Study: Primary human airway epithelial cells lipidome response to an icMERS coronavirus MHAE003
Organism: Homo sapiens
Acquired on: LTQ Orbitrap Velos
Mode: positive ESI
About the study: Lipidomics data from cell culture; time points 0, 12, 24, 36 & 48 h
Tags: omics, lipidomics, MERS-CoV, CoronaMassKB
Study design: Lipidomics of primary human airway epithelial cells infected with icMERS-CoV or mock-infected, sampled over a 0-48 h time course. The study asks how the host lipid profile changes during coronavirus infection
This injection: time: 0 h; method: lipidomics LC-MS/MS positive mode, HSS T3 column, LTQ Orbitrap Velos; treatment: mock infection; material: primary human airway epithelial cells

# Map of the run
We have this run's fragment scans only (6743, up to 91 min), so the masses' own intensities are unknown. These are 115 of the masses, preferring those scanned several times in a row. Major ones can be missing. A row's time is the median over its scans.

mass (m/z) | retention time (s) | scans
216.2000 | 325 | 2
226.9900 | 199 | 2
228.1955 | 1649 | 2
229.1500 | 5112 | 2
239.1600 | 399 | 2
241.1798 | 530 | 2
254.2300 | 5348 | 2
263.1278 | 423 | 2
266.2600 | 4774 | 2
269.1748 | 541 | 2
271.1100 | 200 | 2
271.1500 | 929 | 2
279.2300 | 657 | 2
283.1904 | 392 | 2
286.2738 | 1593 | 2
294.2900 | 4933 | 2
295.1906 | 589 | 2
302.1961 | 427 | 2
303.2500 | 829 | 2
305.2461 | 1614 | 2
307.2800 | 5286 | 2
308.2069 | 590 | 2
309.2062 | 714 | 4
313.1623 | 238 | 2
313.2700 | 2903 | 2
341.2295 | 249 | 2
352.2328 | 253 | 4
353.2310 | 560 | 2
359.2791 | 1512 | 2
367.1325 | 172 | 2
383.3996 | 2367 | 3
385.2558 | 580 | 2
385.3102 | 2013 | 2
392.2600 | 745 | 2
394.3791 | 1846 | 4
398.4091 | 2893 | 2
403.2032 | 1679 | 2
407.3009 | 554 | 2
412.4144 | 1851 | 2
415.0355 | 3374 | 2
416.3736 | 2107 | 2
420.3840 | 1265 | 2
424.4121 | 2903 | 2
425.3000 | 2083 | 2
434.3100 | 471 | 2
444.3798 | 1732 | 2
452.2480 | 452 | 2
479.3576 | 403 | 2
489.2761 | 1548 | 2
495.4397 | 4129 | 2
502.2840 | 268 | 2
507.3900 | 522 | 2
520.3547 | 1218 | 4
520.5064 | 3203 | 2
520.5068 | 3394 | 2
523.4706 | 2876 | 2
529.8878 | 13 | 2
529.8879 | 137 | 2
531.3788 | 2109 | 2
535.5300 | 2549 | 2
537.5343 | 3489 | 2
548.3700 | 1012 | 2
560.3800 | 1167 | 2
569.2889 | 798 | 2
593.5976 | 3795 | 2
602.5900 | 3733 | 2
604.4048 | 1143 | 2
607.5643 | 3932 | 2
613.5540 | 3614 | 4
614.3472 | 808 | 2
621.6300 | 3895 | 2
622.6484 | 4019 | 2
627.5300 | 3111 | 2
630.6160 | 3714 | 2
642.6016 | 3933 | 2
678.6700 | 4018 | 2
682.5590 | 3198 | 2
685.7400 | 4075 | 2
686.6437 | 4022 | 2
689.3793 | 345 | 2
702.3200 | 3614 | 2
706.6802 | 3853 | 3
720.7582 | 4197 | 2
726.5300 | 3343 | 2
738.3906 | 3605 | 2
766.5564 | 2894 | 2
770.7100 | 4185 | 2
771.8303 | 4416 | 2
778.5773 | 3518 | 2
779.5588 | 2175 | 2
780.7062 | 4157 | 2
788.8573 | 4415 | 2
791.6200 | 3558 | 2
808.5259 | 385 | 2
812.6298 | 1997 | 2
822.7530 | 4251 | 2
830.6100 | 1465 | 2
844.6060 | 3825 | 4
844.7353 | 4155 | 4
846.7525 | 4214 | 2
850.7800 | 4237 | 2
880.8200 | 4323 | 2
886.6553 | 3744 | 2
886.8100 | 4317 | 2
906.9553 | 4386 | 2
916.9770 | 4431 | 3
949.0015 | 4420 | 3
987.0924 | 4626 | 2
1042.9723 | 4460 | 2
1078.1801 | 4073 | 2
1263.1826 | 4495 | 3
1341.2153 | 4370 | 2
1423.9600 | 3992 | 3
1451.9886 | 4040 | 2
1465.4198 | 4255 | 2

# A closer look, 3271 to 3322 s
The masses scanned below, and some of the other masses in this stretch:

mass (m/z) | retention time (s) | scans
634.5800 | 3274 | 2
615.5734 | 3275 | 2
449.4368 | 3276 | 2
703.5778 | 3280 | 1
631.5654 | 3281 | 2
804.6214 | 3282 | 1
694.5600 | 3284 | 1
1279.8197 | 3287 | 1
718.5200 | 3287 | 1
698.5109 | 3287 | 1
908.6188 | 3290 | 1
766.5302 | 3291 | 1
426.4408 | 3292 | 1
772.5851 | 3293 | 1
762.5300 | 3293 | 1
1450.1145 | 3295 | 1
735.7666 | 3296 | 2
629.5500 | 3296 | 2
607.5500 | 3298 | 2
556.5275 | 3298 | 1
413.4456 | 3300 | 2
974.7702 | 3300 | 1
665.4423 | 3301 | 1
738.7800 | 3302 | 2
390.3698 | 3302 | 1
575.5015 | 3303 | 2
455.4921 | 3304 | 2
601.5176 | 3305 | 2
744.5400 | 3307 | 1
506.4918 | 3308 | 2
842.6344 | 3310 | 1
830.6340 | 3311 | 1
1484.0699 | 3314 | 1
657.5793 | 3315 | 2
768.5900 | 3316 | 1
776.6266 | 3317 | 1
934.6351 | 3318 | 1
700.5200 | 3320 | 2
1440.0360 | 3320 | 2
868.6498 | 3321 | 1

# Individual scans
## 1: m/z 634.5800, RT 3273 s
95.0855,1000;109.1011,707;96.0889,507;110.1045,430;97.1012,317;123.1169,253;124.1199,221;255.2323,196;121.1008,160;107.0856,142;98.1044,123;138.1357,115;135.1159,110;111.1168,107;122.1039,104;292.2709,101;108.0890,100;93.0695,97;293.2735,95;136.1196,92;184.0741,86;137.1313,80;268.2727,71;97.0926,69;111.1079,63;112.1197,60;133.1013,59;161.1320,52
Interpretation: Low-mass fragments fit 161.1320 C12H17+, 133.1013 C10H13+, 123.1169 C9H15+, 121.1008 C9H13+, 111.1168 C8H15+, 109.1011 C8H13+, 107.0856 C8H11+, 97.1012 C7H13+, 95.0855 C7H11+, 93.0695 C7H9+.

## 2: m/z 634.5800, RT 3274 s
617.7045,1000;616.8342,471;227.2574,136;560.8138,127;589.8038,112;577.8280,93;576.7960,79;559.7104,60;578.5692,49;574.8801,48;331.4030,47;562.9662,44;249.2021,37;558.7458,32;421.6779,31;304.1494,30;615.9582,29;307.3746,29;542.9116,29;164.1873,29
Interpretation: Reads as inorganic or metal-containing ion. (p = 0.65)

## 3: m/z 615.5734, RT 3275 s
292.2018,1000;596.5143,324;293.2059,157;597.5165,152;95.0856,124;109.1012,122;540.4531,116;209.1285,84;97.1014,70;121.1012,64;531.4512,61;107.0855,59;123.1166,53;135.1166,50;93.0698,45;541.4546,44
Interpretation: Low-mass fragments fit 123.1166 C9H15+, 121.1012 C9H13+, 109.1012 C8H13+, 107.0855 C8H11+, 97.1014 C7H13+, 95.0856 C7H11+.

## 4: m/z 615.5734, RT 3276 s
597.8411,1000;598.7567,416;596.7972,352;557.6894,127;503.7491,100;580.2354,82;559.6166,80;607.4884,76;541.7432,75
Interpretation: Reads as inorganic or metal-containing ion. (p = 0.65)

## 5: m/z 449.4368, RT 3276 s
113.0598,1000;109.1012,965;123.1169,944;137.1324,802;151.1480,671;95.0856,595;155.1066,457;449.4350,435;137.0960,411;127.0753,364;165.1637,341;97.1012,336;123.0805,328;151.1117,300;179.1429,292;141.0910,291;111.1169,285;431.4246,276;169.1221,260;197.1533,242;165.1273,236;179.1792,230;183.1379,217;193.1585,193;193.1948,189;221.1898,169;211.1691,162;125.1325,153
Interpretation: Ranked ion formulas (unconfirmed): C30H57O2+, score 0.80. If C30H57O2+: fragments: 431.4246 C30H55O+, 221.1898 C15H25O+, 211.1691 C13H23O2+, 197.1533 C12H21O2+, 193.1948 C14H25+, 193.1585 C13H21O+, 183.1379 C11H19O2+, 179.1792 C13H23+, 179.1429 C12H19O+, 169.1221 C10H17O2+, 165.1637 C12H21+, 165.1273 C11H17O+, 155.1066 C9H15O2+, 151.1480 C11H19+, 151.1117 C10H15O+, 141.0910 C8H13O2+, 137.1324 C10H17+, 137.0960 C9H13O+, 127.0753 C7H11O2+, 125.1325 C9H17+, 123.1169 C9H15+, 123.0805 C8H11O+, 113.0598 C6H9O2+, 111.1169 C8H15+, 109.1012 C8H13+, 97.1012 C7H13+, 95.0856 C7H11+.

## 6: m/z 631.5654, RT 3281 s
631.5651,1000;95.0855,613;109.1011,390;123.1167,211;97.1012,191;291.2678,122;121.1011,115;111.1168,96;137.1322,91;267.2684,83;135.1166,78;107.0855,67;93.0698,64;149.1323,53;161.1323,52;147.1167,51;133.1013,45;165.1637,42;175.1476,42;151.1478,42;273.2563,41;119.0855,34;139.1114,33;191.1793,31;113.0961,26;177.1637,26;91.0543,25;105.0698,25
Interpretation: Ion formula probably C41H75O4+.
Peaks: m/z 91.0543 C7H7+ | m/z 93.0698 C7H9+ | m/z 95.0855 C7H11+ | m/z 97.1012 C7H13+ | m/z 105.0698 C8H9+ | m/z 107.0855 C8H11+ | m/z 109.1011 C8H13+ | m/z 111.1168 C8H15+ | m/z 113.0961 C7H13O+ | m/z 119.0855 C9H11+ | m/z 121.1011 C9H13+ | m/z 123.1167 C9H15+ | m/z 133.1013 C10H13+ | m/z 135.1166 C10H15+ | m/z 137.1322 C10H17+ | m/z 139.1114 C9H15O+ | m/z 147.1167 C11H15+ | m/z 149.1323 C11H17+ | m/z 151.1478 C11H19+ | m/z 161.1323 C12H17+ | m/z 165.1637 C12H21+ | m/z 175.1476 C13H19+ | m/z 177.1637 C13H21+ | m/z 191.1793 C14H23+ | m/z 267.2684 C18H35O+ | m/z 273.2563 C20H33+ | m/z 291.2678 C20H35O+ | m/z 631.5651 C41H75O4+ precursor

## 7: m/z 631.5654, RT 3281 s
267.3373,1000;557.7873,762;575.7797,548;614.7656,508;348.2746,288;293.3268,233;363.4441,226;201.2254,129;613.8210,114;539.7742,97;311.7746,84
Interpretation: Ion formula probably C41H75O4+. This scan alone may not settle the call.

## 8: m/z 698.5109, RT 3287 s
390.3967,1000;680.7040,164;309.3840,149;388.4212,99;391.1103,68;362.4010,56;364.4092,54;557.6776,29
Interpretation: Ion formula C39H73NO7P+; adduct and structure open. This scan alone may not settle the call.

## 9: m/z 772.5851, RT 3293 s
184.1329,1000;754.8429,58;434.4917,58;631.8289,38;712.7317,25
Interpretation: Ion C43H83NO8P+, likely [M+H]+ of C43H82NO8P; structure open. (p = 0.92). Likely class: Glycerophospholipids. This scan alone may not settle the call.
Peaks: m/z 184.1329 C10H18NO2+

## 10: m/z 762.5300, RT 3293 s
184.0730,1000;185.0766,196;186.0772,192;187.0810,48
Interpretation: Ion C40H77NO10P+, likely [M+H]+ of C40H76NO10P; structure open. (p = 0.97). Likely class: Glycerophospholipids.
Peaks: m/z 184.0730 C5H15NO4P+

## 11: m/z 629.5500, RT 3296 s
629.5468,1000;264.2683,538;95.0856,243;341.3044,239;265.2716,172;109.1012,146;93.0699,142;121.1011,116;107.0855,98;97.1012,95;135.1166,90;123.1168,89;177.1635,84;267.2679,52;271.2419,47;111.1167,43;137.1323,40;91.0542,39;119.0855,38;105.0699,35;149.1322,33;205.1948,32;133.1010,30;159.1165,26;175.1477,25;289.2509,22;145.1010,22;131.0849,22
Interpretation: Low-mass fragments fit 149.1322 C11H17+, 137.1323 C10H17+, 135.1166 C10H15+, 133.1010 C10H13+, 123.1168 C9H15+, 121.1011 C9H13+, 119.0855 C9H11+, 111.1167 C8H15+, 109.1012 C8H13+, 107.0855 C8H11+, 105.0699 C8H9+, 97.1012 C7H13+, 95.0856 C7H11+, 93.0699 C7H9+, 91.0542 C7H7+.

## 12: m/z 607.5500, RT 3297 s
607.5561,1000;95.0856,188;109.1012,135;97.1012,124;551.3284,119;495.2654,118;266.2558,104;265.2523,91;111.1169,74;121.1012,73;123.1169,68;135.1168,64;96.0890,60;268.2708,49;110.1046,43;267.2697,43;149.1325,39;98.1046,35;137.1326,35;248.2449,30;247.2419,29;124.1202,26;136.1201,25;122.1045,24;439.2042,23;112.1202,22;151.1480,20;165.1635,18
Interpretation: Low-mass fragments fit 165.1635 C12H21+, 151.1480 C11H19+, 149.1325 C11H17+, 137.1326 C10H17+, 135.1168 C10H15+, 123.1169 C9H15+, 121.1012 C9H13+, 111.1169 C8H15+, 109.1012 C8H13+, 97.1012 C7H13+, 95.0856 C7H11+.

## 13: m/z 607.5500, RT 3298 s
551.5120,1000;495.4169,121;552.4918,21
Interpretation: Reads as inorganic or metal-containing ion. (p = 0.65)

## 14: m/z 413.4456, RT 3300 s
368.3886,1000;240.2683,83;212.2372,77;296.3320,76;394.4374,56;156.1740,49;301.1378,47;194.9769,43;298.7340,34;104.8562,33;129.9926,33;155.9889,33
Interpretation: Losses from the precursor: C2H7N to 368.3886. Ranked ion formulas (unconfirmed): C26H57N2O+, score 0.66. If right, neutral C26H56N2O, [M+H]+. If C26H57N2O+: assigned ions: 368.3886 C24H50NO+, 296.3320 C20H42N+, 240.2683 C16H34N+, 212.2372 C14H30N+, 156.1740 C10H22N+.

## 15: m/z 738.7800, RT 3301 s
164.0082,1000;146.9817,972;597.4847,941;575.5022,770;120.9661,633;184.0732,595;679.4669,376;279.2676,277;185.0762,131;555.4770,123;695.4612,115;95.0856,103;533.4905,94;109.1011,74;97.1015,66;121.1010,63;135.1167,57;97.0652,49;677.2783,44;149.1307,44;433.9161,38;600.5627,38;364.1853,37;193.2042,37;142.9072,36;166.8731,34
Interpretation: Low-mass fragments fit 135.1167 C10H15+, 121.1010 C9H13+, 109.1011 C8H13+, 97.1015 C7H13+, 95.0856 C7H11+.

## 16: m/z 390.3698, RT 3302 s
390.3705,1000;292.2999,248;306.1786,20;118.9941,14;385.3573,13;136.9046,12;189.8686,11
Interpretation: Ranked ion formulas (unconfirmed): C26H48NO+, score 0.19.

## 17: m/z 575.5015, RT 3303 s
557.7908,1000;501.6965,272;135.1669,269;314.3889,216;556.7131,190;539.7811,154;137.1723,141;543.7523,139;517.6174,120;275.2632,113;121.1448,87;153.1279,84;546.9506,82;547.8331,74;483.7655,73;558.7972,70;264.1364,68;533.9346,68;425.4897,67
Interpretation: Reads as inorganic or metal-containing ion. (p = 0.65)

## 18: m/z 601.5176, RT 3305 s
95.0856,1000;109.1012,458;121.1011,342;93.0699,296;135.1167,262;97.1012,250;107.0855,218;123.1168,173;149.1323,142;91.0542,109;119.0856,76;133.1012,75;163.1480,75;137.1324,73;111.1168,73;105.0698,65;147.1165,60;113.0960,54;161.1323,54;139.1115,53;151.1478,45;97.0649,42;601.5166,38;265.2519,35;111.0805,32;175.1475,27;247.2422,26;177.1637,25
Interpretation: Ion C39H69O4+, likely [M+H-H2O]+ of C39H70O5; structure open. (p = 0.82).
Peaks: m/z 91.0542 C7H7+ | m/z 93.0699 C7H9+ | m/z 95.0856 C7H11+ | m/z 97.0649 C6H9O+ | m/z 97.1012 C7H13+ | m/z 105.0698 C8H9+ | m/z 107.0855 C8H11+ | m/z 109.1012 C8H13+ | m/z 111.1168 C8H15+ | m/z 113.0960 C7H13O+ | m/z 119.0856 C9H11+ | m/z 121.1011 C9H13+ | m/z 123.1168 C9H15+ | m/z 133.1012 C10H13+ | m/z 135.1167 C10H15+ | m/z 137.1324 C10H17+ | m/z 139.1115 C9H15O+ | m/z 147.1165 C11H15+ | m/z 149.1323 C11H17+ | m/z 151.1478 C11H19+ | m/z 161.1323 C12H17+ | m/z 163.1480 C12H19+ | m/z 601.5166 C39H69O4+ precursor

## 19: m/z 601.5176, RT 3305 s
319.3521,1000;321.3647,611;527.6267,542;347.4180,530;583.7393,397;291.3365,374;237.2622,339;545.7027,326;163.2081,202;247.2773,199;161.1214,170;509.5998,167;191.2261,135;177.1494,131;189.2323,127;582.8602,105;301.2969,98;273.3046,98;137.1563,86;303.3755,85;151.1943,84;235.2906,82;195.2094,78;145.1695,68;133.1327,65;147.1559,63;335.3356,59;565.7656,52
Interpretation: Ion formula probably C39H69O4+. This scan alone may not settle the call.

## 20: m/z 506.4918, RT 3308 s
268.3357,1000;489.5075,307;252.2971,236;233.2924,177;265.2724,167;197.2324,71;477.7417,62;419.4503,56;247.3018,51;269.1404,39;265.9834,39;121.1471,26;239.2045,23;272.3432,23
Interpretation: Ion formula C33H64NO2+; adduct and structure open. This scan alone may not settle the call. Much of the strong signal is not assigned to this ion.

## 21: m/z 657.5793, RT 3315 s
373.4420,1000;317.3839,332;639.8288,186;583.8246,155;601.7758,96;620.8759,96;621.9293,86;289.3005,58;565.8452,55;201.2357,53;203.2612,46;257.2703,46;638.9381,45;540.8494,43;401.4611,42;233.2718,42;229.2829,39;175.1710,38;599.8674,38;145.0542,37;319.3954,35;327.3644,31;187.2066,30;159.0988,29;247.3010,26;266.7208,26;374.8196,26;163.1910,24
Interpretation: Ion formula C43H77O4+; adduct and structure open. This scan alone may not settle the call.

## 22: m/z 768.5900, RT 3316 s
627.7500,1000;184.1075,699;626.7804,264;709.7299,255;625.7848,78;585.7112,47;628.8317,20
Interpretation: Ion formula probably C44H83NO7P+. This scan alone may not settle the call. Much of the strong signal is not assigned to this ion.

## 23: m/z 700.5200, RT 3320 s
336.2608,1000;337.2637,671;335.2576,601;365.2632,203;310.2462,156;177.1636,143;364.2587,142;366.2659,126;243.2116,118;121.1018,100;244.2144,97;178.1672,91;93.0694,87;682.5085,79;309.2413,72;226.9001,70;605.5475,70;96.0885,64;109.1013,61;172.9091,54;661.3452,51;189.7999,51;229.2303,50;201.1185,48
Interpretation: Low-mass fragments fit 121.1018 C9H13+, 109.1013 C8H13+, 93.0694 C7H9+.

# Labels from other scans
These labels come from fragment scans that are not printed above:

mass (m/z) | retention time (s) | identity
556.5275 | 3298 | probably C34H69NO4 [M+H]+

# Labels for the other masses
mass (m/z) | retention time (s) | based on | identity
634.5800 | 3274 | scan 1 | unassigned
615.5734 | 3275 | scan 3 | unassigned
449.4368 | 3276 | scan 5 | unassigned
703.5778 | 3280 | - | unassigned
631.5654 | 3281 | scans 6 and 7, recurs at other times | tentatively C41H75O4+ (perhaps background, or a peak's tail)
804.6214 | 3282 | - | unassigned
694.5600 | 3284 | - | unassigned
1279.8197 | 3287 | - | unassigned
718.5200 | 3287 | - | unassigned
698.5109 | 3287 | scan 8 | probably C39H73NO7P+
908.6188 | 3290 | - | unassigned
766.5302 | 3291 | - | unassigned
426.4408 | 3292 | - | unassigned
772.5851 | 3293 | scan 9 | probably C43H82NO8P [M+H]+
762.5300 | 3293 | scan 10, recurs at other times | probably C40H76NO10P [M+H]+ (perhaps background, or a peak's tail)
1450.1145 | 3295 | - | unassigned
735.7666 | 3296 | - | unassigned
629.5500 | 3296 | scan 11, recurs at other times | unassigned (perhaps background, or a peak's tail)
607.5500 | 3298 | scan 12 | unassigned
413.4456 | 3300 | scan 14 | unassigned
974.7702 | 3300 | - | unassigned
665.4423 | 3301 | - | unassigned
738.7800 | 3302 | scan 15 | unassigned
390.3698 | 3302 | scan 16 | unassigned
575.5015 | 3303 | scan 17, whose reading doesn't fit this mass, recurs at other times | unassigned (perhaps background, or a peak's tail)
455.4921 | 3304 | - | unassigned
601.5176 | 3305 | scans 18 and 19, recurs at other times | probably C39H70O5 [M+H-H2O]+ (perhaps background, or a peak's tail)
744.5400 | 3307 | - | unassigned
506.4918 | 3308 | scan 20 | probably C33H64NO2+ (the spectrum may be mixed)
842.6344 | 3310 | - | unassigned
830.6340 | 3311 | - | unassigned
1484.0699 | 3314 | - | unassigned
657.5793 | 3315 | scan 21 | probably C43H77O4+
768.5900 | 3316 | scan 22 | tentatively C44H83NO7P+ (the spectrum may be mixed)
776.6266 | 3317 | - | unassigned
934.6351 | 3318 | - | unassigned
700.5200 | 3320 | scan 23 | unassigned
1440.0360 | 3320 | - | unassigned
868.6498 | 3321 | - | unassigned